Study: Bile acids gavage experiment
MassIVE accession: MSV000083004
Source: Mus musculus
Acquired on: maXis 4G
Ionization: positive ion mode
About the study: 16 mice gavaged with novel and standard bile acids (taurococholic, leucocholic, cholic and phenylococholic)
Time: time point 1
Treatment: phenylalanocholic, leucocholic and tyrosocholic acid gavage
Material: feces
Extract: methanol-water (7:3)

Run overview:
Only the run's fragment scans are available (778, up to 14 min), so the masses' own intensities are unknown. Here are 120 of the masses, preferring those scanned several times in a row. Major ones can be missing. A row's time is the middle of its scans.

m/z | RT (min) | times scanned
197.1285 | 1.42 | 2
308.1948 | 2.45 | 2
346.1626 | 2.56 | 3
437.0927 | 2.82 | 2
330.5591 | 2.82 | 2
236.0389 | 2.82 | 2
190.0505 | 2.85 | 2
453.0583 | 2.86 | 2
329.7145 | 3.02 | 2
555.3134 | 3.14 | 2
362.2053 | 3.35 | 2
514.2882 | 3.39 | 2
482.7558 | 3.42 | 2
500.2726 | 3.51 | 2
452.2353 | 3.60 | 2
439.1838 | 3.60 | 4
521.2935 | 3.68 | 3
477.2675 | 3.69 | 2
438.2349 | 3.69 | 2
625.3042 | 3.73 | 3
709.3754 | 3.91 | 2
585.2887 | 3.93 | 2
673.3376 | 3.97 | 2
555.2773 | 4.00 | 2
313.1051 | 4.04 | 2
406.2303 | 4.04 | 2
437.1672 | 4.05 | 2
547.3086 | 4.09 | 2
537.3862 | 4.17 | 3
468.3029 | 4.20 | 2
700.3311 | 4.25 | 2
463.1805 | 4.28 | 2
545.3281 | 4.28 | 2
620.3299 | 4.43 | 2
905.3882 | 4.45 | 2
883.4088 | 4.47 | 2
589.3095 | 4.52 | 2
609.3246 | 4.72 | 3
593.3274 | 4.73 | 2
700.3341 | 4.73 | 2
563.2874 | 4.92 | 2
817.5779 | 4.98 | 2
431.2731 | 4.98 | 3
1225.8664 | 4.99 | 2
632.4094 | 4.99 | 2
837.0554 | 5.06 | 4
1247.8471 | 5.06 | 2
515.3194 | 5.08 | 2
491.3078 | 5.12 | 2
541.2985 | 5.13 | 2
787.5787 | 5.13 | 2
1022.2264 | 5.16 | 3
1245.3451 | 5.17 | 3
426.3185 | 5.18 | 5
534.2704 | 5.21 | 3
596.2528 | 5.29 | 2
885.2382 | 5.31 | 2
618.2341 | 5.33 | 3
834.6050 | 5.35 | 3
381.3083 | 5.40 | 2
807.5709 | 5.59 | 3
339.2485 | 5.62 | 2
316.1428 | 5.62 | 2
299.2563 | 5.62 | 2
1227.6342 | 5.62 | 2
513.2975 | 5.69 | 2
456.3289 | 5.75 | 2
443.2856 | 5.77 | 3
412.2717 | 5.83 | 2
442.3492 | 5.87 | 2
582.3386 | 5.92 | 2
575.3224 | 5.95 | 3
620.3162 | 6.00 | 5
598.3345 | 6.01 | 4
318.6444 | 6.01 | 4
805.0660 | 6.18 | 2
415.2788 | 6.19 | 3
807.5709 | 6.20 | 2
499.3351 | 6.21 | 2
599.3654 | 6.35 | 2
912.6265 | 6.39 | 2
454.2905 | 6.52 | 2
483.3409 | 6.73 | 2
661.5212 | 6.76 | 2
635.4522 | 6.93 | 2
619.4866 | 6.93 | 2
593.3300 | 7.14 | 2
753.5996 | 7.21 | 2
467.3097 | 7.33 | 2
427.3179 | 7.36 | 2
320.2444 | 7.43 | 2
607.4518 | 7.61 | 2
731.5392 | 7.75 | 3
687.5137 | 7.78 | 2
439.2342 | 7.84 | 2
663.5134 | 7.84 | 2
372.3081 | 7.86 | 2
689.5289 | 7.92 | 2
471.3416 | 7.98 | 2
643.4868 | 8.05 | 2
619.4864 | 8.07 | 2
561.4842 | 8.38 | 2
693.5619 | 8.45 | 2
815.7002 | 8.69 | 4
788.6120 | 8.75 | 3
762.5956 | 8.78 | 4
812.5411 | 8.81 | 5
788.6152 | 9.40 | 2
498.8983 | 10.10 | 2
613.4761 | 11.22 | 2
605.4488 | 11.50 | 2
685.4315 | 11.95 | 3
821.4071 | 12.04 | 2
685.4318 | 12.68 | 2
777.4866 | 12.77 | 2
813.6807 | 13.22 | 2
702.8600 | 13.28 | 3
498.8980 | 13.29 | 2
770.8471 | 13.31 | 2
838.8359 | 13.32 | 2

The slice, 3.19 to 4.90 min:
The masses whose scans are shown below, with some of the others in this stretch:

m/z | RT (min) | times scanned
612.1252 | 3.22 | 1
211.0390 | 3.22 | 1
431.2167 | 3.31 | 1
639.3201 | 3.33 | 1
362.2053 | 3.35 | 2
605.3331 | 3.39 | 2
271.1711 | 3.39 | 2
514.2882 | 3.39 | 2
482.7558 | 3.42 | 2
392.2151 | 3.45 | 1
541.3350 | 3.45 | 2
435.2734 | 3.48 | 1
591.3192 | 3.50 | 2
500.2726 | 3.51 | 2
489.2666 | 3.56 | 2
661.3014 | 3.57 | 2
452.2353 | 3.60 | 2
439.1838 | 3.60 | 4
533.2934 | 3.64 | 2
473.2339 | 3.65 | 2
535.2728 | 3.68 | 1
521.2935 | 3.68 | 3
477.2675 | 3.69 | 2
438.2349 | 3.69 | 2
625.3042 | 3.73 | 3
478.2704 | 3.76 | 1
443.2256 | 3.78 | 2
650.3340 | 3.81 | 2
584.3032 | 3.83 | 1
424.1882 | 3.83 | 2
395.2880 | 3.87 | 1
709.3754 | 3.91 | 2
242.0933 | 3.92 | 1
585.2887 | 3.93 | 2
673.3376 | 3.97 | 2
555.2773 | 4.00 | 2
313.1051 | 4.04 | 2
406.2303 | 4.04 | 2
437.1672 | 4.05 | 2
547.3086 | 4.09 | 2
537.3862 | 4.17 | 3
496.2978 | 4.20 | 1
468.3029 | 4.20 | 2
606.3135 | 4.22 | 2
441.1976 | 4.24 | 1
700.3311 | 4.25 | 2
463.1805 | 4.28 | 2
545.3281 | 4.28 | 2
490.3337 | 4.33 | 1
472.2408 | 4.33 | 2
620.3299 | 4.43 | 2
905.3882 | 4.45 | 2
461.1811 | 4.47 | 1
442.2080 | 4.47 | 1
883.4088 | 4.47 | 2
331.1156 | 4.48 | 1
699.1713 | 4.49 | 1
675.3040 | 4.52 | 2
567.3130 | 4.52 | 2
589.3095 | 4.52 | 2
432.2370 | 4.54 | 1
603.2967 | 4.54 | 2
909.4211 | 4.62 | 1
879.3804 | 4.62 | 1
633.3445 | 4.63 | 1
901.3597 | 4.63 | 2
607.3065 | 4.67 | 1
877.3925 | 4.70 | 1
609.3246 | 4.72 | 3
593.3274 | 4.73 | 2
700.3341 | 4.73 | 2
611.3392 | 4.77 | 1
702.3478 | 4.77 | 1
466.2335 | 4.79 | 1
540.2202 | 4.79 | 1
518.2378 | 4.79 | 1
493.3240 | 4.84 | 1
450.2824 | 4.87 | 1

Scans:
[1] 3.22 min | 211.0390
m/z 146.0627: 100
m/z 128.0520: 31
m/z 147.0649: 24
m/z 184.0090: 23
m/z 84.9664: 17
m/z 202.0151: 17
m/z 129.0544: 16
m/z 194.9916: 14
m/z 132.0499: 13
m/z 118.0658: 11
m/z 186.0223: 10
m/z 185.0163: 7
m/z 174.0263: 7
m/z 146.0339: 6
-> No formula scored well. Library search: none.

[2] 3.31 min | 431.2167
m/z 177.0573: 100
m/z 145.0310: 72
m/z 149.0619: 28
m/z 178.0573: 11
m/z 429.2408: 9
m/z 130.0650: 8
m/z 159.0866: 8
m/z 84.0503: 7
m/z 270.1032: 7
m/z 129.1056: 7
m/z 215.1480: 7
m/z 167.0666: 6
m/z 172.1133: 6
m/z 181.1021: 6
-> Best ion formula, uncertain: C23H31N2O6+. The call may need more than this one scan.

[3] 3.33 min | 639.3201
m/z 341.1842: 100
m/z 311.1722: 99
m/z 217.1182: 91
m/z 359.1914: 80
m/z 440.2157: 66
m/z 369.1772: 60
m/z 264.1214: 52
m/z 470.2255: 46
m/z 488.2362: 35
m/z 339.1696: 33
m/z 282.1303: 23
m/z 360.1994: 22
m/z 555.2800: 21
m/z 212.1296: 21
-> C30H47N4O11+; most likely C30H46N4O11 as [M+H]+. No structure assigned.
Peak formulas, by exact mass:
- 212.1296 C11H18NO3+
- 217.1182 C9H17N2O4+
- 339.1696 C20H23N2O3+
Structure candidates for C30H46N4O11 [M+H]+, most likely first:
- 15% CC(C)CC(NC(=O)C(Cc1ccccc1)NCC(=O)C(O)C(O)C(O)CO)C(=O)NC(C(=O)N1CCCC1C(=O)O)C(C)O (in silico)
- 85% other

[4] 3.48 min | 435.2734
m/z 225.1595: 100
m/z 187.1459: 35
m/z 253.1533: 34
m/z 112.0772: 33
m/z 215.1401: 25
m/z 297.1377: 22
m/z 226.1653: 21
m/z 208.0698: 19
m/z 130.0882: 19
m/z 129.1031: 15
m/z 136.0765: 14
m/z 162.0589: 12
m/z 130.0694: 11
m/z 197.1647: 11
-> Fragments with one fitting formula: 136.0765 C8H10NO+, 129.1031 C6H13N2O+. No formula scored well. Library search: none.

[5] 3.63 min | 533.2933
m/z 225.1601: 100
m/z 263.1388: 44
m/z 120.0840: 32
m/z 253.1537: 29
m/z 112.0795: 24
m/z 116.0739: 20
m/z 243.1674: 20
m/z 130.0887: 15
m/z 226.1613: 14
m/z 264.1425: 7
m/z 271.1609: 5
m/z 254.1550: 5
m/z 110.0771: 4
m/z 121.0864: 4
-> C27H41N4O7+; most likely C27H40N4O7 as [M+H]+. No structure assigned.
Peak formulas, by exact mass:
- 225.1601 C12H21N2O2+
- 253.1537 C13H21N2O3+
- 263.1388 C14H19N2O3+
- 271.1609 C8H23N4O6+

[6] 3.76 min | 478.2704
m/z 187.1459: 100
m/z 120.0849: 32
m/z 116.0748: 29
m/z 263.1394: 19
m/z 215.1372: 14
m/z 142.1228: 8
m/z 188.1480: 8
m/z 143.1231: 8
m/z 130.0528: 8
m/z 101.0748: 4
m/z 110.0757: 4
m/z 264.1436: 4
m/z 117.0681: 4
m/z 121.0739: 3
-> C24H37N4O6+; most likely C24H36N4O6 as [M+H]+. No structure assigned. The selected precursor is its M+1 isotope peak.

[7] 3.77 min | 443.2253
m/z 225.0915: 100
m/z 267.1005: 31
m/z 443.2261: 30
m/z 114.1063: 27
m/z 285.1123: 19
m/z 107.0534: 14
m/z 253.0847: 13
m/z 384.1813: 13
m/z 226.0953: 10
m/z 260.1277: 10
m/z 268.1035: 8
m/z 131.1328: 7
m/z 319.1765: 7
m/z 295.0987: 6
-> C23H31N4O5+; most likely C23H30N4O5 as [M+H]+. No structure assigned.
Peak formulas, by exact mass:
- 225.0915 C15H13O2+
- 260.1277 C15H18NO3+ (loss of C8H13N3O2)
- 285.1123 C17H17O4+ (loss of C6H14N4O)
- 295.0987 C18H15O4+ (loss of C5H16N4O)
- 319.1765 C16H23N4O3+ (loss of C7H8O2)
- 384.1813 C22H26NO5+ (loss of CH5N3)
- 443.2261 precursor

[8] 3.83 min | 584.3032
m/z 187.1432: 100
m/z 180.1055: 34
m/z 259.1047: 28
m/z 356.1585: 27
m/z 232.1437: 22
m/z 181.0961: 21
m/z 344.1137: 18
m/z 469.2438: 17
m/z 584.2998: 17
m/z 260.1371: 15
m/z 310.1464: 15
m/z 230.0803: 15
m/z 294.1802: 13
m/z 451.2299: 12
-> Best ion formula, uncertain: C28H43N5NaO7+. This ion alone may not settle the call.

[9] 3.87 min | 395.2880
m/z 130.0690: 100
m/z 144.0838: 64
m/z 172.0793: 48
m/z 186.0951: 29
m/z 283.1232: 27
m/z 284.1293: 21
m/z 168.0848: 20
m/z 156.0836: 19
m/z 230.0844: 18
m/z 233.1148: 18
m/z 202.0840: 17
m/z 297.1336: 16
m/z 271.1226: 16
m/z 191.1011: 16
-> No formula scored well. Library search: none.

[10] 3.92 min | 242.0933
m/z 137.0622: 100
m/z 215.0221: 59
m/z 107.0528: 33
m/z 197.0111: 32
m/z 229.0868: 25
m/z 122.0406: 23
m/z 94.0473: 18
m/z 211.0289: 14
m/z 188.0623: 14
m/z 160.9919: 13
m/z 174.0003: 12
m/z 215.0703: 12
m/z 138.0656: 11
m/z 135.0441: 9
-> Neutral losses: 3 H2O to 188.0623. No formula scored well. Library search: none.

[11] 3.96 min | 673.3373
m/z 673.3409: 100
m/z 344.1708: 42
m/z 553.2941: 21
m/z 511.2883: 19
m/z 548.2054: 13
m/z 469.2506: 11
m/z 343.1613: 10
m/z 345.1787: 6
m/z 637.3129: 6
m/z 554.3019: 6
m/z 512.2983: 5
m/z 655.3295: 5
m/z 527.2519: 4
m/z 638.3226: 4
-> C32H50N4NaO10+; most likely C32H50N4O10 as [M+Na]+. No structure assigned. Likely class: Carboxylic acids and derivatives. This ion alone may not settle the call.
Peak formulas, by exact mass:
- 553.2941 C31H41N2O7+
- 554.3019 C25H45N3NaO9+ (loss of C7H5NO)
- 655.3295 C32H48N4NaO9+ (loss of H2O)
- 673.3409 precursor

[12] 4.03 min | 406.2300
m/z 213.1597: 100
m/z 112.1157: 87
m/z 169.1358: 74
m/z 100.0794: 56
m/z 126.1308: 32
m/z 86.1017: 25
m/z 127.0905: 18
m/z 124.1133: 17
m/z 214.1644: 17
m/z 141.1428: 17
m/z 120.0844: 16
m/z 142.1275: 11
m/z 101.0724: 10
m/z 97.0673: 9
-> Fragments with one fitting formula: 124.1133 C8H14N+. No formula scored well. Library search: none.

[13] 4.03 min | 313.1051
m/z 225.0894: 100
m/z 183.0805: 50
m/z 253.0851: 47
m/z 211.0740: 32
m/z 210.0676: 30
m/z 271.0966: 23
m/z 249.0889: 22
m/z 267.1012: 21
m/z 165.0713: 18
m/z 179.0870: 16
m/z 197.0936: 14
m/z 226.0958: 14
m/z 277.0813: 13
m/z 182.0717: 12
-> C18H17O5+; most likely C18H16O5 as [M+H]+. No structure assigned. A better scan would help confirm this.
Peak formulas, by exact mass:
- 165.0713 C13H9+ (loss of C5H8O5)
- 179.0870 C14H11+ (loss of C4H6O5)
- 182.0717 C13H10O+•
- 183.0805 C13H11O+ (loss of C5H6O4)
- 210.0676 C14H10O2+•
- 253.0851 C16H13O3+ (loss of C2H4O2)
- 267.1012 C17H15O3+ (loss of CH2O2)
- 271.0966 C16H15O4+ (loss of C2H2O)

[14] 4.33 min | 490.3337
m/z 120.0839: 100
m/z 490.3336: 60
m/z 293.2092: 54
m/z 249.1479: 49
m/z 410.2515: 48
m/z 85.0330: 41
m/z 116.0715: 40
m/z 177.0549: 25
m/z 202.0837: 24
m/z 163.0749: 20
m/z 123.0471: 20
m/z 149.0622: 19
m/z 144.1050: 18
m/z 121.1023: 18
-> Fragments with one fitting formula: 121.1023 C9H13+, 116.0715 C5H10NO2+. No formula scored well. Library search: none.

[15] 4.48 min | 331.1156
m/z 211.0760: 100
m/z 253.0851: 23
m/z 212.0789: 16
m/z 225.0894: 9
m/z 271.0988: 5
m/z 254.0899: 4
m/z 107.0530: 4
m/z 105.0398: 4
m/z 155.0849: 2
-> Best ion formula, uncertain: C18H19O6+.
Peak formulas, by exact mass:
- 211.0760 C14H11O2+ (loss of C4H8O4)
- 253.0851 C16H13O3+ (loss of C2H6O3)
- 271.0988 C16H15O4+ (loss of C2H4O2)

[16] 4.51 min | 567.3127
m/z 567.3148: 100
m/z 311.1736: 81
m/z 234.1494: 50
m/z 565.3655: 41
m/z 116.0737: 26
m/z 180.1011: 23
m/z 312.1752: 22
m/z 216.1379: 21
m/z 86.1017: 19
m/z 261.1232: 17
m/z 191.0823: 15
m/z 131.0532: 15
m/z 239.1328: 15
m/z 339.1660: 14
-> No formula scored well. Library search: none.

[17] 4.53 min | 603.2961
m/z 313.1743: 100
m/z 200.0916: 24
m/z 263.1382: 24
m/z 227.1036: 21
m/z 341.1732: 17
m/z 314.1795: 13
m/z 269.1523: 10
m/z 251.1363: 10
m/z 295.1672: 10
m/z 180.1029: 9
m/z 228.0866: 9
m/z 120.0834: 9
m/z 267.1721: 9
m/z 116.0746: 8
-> C30H43N4O9+; most likely C30H42N4O9 as [M+H]+. No structure assigned. A better scan would help confirm this.
Peak formulas, by exact mass:
- 180.1029 C10H14NO2+
- 200.0916 C9H14NO4+
- 227.1036 C10H15N2O4+
- 228.0866 C10H14NO5+
- 251.1363 C8H19N4O5+
- 263.1382 C14H19N2O3+
- 267.1721 C14H23N2O3+
- 295.1672 C15H23N2O4+

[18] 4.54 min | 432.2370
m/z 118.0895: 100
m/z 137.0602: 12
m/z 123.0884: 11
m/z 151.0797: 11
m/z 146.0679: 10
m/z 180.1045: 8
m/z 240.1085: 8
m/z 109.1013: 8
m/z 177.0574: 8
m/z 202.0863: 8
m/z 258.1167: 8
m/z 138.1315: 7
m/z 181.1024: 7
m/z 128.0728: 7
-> Fragments with one fitting formula: 109.1013 C8H13+. No formula scored well. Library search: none.

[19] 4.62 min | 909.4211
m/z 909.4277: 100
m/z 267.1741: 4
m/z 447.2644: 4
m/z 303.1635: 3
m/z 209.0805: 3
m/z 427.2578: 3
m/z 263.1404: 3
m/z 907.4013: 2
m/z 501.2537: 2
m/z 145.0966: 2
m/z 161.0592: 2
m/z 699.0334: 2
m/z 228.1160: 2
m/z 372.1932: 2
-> Best ion formula, uncertain: C50H61N4O12+. This ion alone may not settle the call.
Peak formulas, by exact mass:
- 145.0966 C6H13N2O2+
- 161.0592 C10H9O2+
- 209.0805 C11H13O4+
- 228.1160 C15H16O2+•
- 263.1404 C14H19N2O3+
- 267.1741 C19H23O+
- 303.1635 C21H21NO+•
- 372.1932 C20H26N3O4+
- 909.4277 precursor

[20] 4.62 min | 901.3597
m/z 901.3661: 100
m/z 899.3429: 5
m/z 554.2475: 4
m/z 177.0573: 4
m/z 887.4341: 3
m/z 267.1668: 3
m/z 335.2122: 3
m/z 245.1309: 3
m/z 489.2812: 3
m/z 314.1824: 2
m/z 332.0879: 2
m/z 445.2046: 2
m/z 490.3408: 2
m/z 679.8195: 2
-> Best ion formula, uncertain: C48H54N4NaO12+. This ion alone may not settle the call.
Peak formulas, by exact mass:
- 177.0573 C13H7N+•
- 901.3661 precursor

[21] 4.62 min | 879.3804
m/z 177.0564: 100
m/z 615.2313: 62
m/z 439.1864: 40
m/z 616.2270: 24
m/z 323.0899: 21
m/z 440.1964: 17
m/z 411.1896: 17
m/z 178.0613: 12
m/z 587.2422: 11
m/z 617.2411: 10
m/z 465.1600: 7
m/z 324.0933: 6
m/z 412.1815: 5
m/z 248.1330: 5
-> C48H55N4O12+; most likely C48H54N4O12 as [M+H]+. No structure assigned.
Peak formulas, by exact mass:
- 177.0564 C13H7N+•
- 440.1964 C27H26N3O3+

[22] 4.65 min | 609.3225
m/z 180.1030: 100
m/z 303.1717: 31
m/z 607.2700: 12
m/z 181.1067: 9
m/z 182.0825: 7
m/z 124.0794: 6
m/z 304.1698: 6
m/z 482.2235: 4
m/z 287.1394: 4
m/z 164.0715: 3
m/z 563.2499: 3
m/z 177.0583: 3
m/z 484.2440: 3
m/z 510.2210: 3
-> C33H45N4O7+; most likely C33H44N4O7 as [M+H]+. No structure assigned. Likely class: Tetrapyrroles and derivatives.
Peak formulas, by exact mass:
- 180.1030 C10H14NO2+
- 182.0825 C9H12NO3+
- 287.1394 C16H19N2O3+
- 303.1717 C17H23N2O3+
- 304.1698 C21H22NO+

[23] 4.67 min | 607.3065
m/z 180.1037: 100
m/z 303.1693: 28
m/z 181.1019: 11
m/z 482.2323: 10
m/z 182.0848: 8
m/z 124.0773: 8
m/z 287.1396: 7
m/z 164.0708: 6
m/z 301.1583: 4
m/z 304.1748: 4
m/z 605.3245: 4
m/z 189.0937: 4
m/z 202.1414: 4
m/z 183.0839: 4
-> C33H43N4O7+; most likely C33H42N4O7 as [M+H]+. No structure assigned. Much of the strong signal is not assigned to this ion.

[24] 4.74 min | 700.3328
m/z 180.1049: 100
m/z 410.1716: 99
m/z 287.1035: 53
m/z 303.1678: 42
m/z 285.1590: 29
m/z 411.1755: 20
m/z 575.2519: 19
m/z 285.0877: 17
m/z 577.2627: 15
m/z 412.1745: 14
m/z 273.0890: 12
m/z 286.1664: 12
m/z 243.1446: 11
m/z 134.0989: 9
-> Best ion formula, uncertain: C35H50N5O8S+. A better scan would help confirm this.
Peak formulas, by exact mass:
- 134.0989 C6H16NS+
- 180.1049 C7H18NO2S+
- 243.1446 C10H19N4O3+
- 303.1678 C12H23N4O5+
- 575.2519 C28H39N4O7S+ (loss of C7H11NO)

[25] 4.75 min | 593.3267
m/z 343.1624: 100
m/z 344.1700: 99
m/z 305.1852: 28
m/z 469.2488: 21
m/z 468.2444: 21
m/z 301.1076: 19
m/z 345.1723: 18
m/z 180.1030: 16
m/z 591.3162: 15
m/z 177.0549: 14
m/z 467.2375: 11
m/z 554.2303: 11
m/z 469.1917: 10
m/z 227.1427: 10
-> C33H45N4O6+; most likely C33H44N4O6 as [M+H]+. No structure assigned. A better scan would help confirm this.
Peak formulas, by exact mass:
- 177.0549 C10H9O3+
- 180.1030 C10H14NO2+
- 227.1427 C16H19O+
- 305.1852 C17H25N2O3+
- 343.1624 C14H23N4O6+
- 344.1700 C14H24N4O6+•
- 468.2444 C30H32N2O3+•
Structure candidates for C33H44N4O6 [M+H]+, most likely first:
- 9% CCC1=C(C)C(=O)NC1CC1=NC(=Cc2[nH]c(CC3NC(=O)C(CC)C3C)c(C)c2CCC(=O)O)C(CCC(=O)O)=C1C (in silico)
- 3% CCC=C(C)C(Cc1[nH]c(C=C2N=C(CC3NC(=O)C(C)=C3CC)C(C)=C2CCC(=O)O)c(CCC(=O)O)c1C)NC=O
- 88% other

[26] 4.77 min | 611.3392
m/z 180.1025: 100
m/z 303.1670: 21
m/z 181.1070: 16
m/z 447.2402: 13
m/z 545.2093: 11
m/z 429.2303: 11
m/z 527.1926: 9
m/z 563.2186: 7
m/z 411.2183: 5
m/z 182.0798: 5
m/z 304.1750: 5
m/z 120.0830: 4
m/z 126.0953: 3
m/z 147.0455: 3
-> C33H47N4O7+; most likely C33H46N4O7 as [M+H]+. No structure assigned.
Peak formulas, by exact mass:
- 180.1025 C10H14NO2+
- 303.1670 C12H23N4O5+
- 304.1750 C14H26NO6+
- 411.2183 C25H31O5+

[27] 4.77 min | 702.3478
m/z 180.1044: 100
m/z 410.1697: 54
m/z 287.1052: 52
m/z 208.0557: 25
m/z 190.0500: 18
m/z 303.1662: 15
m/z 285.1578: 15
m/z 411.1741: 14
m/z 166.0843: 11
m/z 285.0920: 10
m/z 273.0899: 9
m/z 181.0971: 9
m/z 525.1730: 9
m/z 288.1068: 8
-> C41H47F3N3O4+ fits the precursor's mass; [M+H]+ of C41H46F3N3O4. Structure not assigned.
Peak formulas, by exact mass:
- 166.0843 C7H11F3N+
- 180.1044 C7H15FNO3+
- 181.0971 C9H13N2O2+
- 285.1578 C15H20F3N2+

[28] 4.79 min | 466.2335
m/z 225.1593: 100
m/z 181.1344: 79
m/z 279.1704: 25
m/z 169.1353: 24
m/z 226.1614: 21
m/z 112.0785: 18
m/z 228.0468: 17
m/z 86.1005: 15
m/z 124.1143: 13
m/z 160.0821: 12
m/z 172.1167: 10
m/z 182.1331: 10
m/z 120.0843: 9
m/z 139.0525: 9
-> C23H36N3O5S+; most likely C23H35N3O5S as [M+H]+. No structure assigned.
Peak formulas, by exact mass:
- 120.0843 C5H14NS+
- 172.1167 C9H18NS+
- 181.1344 C10H17N2O+
- 225.1593 C12H21N2O2+
- 228.0468 C13H10NOS+
- 279.1704 C15H23N2O3+ (loss of C8H13NO2S)

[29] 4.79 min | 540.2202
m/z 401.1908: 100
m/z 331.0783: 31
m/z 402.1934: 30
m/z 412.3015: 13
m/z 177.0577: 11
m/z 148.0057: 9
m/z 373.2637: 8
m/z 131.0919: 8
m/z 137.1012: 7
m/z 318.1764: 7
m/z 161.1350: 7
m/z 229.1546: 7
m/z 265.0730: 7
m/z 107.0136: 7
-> Best ion formula, uncertain: C24H39NNaO9S+. This ion alone may not settle the call.

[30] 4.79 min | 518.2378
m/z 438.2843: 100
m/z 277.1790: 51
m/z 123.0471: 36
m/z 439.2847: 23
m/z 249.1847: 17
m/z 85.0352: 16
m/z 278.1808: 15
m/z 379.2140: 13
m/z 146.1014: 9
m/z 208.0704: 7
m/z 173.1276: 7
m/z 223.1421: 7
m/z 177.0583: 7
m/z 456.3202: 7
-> C24H40NO9S+; most likely C24H39NO9S as [M+H]+. No structure assigned. A better scan would help confirm this.
Peak formulas, by exact mass:
- 123.0471 C4H11O2S+
- 177.0583 C7H13O3S+
- 249.1847 C16H25O2+
- 277.1790 C17H25O3+
- 438.2843 C24H40NO6+ (loss of SO3)
Structure candidates for C24H39NO9S [M+H]+, most likely first:
- 16% C[N+](C)(C)CC(CC(=O)[O-])OC(=O)CCCCCCCCCCc1cc(O)cc(OS(=O)(=O)O)c1 (in silico)
- 84% other

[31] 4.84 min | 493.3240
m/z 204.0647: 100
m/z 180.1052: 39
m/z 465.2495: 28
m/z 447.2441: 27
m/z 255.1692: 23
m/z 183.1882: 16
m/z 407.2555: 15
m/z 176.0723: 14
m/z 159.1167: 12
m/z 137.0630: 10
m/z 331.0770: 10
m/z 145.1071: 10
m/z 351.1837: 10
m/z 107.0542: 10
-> Best ion formula, uncertain: C27H45N2O6+. A better scan would help confirm this.

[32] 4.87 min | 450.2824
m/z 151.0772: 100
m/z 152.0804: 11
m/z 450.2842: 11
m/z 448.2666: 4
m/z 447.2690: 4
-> Best ion formula, uncertain: C25H40NO6+. A better scan would help confirm this. Much of the strong signal is not assigned to this ion.

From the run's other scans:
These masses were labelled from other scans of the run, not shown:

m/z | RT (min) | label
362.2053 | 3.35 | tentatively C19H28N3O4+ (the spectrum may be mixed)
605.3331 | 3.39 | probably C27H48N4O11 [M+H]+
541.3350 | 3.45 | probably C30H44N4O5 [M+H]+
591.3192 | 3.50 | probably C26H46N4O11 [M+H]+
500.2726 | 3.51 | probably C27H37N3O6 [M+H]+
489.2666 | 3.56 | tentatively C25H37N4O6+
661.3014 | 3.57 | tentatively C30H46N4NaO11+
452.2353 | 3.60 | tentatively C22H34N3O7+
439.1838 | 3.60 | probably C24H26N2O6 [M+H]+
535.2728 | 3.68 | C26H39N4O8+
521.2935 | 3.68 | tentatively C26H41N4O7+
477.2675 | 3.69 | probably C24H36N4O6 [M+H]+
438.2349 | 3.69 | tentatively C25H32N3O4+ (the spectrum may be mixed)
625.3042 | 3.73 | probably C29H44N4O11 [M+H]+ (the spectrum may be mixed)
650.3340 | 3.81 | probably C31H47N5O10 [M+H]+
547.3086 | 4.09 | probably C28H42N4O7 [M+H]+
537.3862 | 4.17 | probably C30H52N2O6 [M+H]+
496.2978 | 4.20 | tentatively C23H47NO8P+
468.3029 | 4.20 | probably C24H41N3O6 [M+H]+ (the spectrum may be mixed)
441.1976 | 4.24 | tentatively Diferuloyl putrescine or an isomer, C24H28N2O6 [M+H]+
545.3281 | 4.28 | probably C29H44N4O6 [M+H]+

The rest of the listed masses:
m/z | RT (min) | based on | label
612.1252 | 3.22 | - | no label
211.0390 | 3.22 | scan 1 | no label
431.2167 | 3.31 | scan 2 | tentatively C23H31N2O6+
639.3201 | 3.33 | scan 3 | probably C30H46N4O11 [M+H]+
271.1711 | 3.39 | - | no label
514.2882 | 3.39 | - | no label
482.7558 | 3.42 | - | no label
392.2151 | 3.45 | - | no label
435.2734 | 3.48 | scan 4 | no label
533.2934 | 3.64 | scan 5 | probably C27H40N4O7 [M+H]+
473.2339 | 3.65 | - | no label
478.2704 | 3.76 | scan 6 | perhaps an isotope peak of C24H37N4O6+
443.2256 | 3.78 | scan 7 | probably C23H30N4O5 [M+H]+
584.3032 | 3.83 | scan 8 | tentatively C28H43N5NaO7+
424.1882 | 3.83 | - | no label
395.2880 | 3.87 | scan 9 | no label
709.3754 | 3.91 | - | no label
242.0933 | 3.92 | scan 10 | no label
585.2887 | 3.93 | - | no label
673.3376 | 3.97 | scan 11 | probably C32H50N4O10 [M+Na]+
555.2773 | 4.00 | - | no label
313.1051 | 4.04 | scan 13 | probably C18H16O5 [M+H]+
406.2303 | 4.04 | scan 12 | no label
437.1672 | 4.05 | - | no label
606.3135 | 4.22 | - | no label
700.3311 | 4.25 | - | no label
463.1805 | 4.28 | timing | probably [M+Na]+ of the molecule that gives 441.1976 (tentatively Diferuloyl putrescine or an isomer)
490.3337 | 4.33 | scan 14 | no label
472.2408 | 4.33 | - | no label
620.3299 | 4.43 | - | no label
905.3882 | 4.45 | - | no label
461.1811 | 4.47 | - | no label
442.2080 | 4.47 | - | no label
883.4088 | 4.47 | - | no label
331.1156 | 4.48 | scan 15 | tentatively C18H19O6+
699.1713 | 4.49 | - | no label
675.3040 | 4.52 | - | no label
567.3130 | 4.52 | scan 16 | no label
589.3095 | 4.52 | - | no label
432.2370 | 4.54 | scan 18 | no label
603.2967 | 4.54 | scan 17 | probably C30H42N4O9 [M+H]+
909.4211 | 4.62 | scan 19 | tentatively C50H61N4O12+
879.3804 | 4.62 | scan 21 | probably C48H54N4O12 [M+H]+
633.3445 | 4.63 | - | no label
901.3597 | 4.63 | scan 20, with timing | probably [M+Na]+ of the molecule that gives 879.3804 (C48H54N4O12)
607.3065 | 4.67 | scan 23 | probably C33H42N4O7 [M+H]+ (the spectrum may be mixed)
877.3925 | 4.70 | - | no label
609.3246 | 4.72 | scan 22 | probably C33H44N4O7 [M+H]+
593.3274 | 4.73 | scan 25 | probably C33H44N4O6 [M+H]+
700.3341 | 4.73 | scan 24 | tentatively C35H50N5O8S+
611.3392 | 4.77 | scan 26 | probably C33H46N4O7 [M+H]+
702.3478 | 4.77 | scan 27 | probably C41H46F3N3O4 [M+H]+
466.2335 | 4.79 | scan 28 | probably C23H35N3O5S [M+H]+
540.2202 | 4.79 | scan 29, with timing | probably [M+Na]+ of the molecule that gives 518.2378 (C24H39NO9S)
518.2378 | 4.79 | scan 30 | probably C24H39NO9S [M+H]+
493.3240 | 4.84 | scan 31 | tentatively C27H45N2O6+
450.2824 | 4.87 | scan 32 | tentatively C25H40NO6+ (the spectrum may be mixed)

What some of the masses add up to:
- At 4.24 min, 2 masses probably come from one molecule, tentatively Diferuloyl putrescine or an isomer (C24H28N2O6): 441.1976 [M+H]+ and 463.1805 [M+Na]+.
- At 4.62 min, 2 masses probably come from one molecule, C48H54N4O12: 879.3804 [M+H]+ and 901.3597 [M+Na]+.
- At 4.79 min, 2 masses probably come from one molecule, C24H39NO9S: 518.2378 [M+H]+ and 540.2202 [M+Na]+.